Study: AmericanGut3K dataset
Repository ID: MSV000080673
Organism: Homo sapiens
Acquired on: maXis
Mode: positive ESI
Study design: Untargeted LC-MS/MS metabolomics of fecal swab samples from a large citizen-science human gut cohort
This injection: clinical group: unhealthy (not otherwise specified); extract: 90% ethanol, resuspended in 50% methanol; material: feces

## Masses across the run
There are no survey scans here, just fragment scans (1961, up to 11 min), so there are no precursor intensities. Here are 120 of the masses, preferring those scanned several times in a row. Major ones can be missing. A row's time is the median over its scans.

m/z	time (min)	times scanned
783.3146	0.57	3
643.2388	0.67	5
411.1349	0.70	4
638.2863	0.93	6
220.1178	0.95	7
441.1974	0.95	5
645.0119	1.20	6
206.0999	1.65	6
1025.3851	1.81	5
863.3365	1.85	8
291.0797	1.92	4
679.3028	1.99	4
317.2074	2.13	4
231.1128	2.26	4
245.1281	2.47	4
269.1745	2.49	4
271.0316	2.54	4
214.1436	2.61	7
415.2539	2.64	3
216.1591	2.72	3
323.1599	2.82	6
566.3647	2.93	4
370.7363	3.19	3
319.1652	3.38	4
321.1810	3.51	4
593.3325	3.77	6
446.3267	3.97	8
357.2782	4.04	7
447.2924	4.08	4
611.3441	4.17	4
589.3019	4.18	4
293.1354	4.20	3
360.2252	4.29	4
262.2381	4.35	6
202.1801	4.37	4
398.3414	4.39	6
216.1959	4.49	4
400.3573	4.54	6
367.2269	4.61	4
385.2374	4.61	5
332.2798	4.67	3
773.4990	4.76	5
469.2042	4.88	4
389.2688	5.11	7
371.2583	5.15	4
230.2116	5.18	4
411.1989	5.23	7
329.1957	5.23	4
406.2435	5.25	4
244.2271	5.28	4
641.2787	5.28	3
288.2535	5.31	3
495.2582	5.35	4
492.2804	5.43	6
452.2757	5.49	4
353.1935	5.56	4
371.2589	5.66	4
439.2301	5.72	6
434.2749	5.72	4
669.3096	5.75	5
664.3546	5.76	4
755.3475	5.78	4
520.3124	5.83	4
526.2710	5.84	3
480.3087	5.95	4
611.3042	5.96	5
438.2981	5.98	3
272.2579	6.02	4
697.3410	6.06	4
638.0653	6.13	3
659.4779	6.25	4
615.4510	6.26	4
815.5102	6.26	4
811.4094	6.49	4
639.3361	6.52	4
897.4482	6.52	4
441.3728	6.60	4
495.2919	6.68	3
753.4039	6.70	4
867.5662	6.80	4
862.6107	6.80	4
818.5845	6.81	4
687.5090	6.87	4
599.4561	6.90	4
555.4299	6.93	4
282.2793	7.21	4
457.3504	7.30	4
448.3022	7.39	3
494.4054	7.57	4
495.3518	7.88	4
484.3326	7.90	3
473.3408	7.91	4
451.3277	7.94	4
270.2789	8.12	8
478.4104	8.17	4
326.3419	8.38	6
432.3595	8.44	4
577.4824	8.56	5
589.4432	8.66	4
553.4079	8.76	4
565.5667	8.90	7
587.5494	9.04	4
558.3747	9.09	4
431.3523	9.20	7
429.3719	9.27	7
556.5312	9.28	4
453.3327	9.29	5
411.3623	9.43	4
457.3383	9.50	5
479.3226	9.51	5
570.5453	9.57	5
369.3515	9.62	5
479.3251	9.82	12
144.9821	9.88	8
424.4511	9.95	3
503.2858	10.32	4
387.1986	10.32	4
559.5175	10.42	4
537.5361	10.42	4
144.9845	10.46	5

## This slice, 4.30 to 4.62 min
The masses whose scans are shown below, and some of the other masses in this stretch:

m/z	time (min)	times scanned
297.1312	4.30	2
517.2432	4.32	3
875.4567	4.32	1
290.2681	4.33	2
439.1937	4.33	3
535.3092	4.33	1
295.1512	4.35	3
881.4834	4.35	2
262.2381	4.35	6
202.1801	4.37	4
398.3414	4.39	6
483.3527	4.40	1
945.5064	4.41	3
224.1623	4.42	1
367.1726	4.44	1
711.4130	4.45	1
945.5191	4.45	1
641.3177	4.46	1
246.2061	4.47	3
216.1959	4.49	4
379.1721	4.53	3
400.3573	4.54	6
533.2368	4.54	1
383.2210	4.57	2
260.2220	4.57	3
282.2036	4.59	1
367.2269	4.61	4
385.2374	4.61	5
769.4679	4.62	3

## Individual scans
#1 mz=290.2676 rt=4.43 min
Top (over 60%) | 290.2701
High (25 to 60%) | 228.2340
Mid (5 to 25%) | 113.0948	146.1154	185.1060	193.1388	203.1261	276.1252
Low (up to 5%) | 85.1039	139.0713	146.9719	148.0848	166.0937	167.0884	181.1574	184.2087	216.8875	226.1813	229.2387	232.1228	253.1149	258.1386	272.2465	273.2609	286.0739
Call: Best ion formula, uncertain: C16H36NO3+. This scan alone may not settle the call.

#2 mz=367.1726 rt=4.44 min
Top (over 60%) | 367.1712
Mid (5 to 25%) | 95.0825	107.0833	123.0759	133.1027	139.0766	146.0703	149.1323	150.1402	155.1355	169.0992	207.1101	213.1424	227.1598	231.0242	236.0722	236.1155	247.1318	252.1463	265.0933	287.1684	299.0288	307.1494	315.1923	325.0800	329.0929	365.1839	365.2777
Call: Best ion formula, uncertain: C17H28NaO7+. This scan alone may not settle the call.

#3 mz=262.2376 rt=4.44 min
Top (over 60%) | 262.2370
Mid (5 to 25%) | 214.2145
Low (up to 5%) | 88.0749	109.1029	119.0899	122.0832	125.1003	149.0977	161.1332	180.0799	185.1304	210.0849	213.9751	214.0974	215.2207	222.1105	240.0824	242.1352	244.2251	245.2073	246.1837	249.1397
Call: The ion is C14H32NO3+. This scan alone may not settle the call.

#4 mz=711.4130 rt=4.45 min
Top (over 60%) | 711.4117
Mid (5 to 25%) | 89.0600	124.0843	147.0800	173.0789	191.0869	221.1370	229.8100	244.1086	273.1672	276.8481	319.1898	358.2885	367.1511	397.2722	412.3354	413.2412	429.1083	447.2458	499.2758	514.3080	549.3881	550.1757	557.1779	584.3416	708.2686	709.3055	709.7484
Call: Best ion formula, uncertain: C32H64NaO15+. This ion alone may not settle the call.

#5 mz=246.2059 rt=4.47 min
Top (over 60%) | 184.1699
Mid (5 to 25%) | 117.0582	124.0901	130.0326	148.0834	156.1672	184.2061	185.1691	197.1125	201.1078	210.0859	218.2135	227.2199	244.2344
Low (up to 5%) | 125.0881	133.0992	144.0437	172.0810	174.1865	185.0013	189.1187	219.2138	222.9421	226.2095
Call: C13H28NO3+; most likely C13H27NO3 as [M+H]+. No structure assigned.
Possible structures for C13H27NO3 [M+H]+ (probability):
N-[2-(2-hydroxyethoxy)ethyl]nonanamide, CCCCCCCCC(=O)NCCOCCO 11%
N-[2-(2-hydroxyethoxy)ethyl]-7-methyloctanamide, CC(C)CCCCCC(=O)NCCOCCO 4%
other 85%
Annotated peaks:
184.1699: C11H22NO+ (loss of C2H6O2)
184.2061: C12H26N+ (loss of CH2O3)

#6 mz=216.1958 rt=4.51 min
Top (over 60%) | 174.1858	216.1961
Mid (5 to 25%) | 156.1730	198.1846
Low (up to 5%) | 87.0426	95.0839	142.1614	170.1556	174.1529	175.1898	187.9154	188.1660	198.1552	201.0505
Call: C12H26NO2+; most likely C12H25NO2 as [M+H]+. No structure assigned. This scan alone may not settle the call.
Possible structures for C12H25NO2 [M+H]+ (probability):
CC(=O)NCCCCCCCCCCO (in silico) 13%
CCCCCCCCN(CCO)C(C)=O (in silico) 5%
other 82%
Annotated peaks:
174.1858: C10H24NO+ (loss of C2H2O)
198.1846: C12H24NO+ (loss of H2O)
216.1961: precursor

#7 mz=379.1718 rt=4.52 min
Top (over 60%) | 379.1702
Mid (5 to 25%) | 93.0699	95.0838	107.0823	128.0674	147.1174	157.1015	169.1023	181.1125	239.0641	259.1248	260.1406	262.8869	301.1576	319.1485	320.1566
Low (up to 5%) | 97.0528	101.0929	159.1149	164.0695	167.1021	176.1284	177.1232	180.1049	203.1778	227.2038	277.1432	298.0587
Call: The ion is C18H28NaO7+. This scan alone may not settle the call.

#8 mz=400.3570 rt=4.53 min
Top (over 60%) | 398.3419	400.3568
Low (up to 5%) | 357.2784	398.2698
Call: The ion is C27H46NO+. This scan alone may not settle the call.

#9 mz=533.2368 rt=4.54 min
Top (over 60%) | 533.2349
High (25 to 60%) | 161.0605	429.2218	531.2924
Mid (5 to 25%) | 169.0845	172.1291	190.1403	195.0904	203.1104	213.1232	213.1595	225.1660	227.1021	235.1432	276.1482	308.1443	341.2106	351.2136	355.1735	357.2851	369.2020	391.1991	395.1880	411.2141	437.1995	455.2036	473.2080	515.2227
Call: Best ion formula, uncertain: C28H37O10+. This scan alone may not settle the call.

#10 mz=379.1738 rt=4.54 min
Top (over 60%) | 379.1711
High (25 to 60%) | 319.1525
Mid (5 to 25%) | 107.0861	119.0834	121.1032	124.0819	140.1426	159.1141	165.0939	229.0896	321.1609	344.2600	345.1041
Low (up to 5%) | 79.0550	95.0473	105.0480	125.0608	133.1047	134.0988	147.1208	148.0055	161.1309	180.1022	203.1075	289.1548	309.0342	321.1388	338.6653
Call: The ion is C18H28NaO7+. This scan alone may not settle the call.

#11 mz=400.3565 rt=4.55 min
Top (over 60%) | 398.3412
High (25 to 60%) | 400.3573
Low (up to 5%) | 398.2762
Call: The ion is C27H46NO+. This scan alone may not settle the call.

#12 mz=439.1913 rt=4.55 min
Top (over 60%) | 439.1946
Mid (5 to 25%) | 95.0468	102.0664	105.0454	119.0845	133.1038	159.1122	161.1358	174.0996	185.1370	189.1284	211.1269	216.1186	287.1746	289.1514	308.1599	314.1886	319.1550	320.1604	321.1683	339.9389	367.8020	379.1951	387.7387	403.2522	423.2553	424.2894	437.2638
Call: Best ion formula, uncertain: C20H32NaO9+. This scan alone may not settle the call.

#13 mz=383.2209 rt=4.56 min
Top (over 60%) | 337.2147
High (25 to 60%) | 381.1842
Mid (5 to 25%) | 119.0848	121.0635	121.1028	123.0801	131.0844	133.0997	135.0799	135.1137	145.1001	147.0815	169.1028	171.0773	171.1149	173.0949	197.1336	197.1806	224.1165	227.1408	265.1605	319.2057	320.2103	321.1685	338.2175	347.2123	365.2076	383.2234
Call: The ion is C24H31O4+.

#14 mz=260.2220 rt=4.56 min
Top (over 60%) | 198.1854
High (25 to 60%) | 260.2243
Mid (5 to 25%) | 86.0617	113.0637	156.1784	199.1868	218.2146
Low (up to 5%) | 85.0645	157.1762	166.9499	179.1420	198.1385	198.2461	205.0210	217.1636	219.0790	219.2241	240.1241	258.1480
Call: Best ion formula, uncertain: C14H30NO3+. This scan alone may not settle the call.
Possible structures for C14H29NO3 [M+H]+ (probability):
N-[2-(2-hydroxyethoxy)ethyl]decanamide, CCCCCCCCCC(=O)NCCOCCO 29%
other 71%
Annotated peaks:
198.1854: C12H24NO+ (loss of C2H6O2)
260.2243: precursor

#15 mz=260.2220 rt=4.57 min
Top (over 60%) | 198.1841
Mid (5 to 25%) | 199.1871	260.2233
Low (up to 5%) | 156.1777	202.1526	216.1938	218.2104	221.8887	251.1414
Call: C14H30NO3+; most likely C14H29NO3 as [M+H]+. No structure assigned. This scan alone may not settle the call.
Possible structures for C14H29NO3 [M+H]+ (probability):
N-[2-(2-hydroxyethoxy)ethyl]-N-octylacetamide, CCCCCCCCN(CCOCCO)C(C)=O 37%
other 63%
Annotated peaks:
198.1841: C12H24NO+ (loss of C2H6O2)
260.2233: precursor

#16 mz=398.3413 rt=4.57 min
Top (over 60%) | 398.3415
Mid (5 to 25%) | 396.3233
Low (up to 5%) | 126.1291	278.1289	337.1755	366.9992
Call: The ion is C27H44NO+. This scan alone may not settle the call.

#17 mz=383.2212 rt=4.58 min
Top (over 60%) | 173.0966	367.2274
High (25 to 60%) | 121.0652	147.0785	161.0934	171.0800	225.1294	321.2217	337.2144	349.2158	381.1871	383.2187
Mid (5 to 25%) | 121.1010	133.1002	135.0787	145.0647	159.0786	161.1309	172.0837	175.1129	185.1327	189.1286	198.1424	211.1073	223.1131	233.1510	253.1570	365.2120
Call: The ion is C24H31O4+.

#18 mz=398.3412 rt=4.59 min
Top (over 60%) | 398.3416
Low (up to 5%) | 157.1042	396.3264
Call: The ion is C27H44NO+.

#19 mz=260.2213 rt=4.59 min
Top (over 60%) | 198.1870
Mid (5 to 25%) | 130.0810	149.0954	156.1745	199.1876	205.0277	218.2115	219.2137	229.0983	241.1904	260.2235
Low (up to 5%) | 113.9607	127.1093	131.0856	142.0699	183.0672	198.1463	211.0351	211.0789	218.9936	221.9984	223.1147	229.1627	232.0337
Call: Best ion formula, uncertain: C14H30NO3+. This scan alone may not settle the call.

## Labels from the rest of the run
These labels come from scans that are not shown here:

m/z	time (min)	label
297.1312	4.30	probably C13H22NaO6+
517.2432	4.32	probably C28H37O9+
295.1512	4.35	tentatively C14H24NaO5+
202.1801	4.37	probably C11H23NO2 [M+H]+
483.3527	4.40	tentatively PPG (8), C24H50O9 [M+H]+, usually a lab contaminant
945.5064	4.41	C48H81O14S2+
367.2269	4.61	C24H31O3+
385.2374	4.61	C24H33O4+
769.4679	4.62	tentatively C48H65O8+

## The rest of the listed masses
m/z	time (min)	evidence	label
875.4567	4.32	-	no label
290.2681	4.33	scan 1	tentatively C16H36NO3+
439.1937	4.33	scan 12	tentatively C20H32NaO9+
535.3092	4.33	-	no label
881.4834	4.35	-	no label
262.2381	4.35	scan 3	probably C14H32NO3+
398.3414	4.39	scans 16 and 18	probably C27H44NO+
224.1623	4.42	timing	probably [M+Na]+ of the molecule that gives 202.1801 (C11H23NO2)
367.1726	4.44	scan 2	tentatively C17H28NaO7+
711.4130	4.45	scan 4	tentatively C32H64NaO15+
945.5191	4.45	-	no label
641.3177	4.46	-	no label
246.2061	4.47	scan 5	probably C13H27NO3 [M+H]+
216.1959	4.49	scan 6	probably C12H25NO2 [M+H]+
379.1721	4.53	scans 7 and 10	probably C18H28NaO7+
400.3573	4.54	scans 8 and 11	probably C27H46NO+
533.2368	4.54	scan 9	tentatively C28H37O10+
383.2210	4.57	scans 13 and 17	probably C24H31O4+
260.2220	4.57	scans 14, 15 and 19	probably C14H29NO3 [M+H]+
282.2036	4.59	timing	probably [M+Na]+ of the molecule that gives 260.2220 (C14H29NO3)

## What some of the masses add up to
- At 4.37 min, 2 masses probably come from one molecule, C11H23NO2: 202.1801 [M+H]+ and 224.1623 [M+Na]+.
- At 4.57 min, 2 masses probably come from one molecule, C14H29NO3: 260.2220 [M+H]+ and 282.2036 [M+Na]+.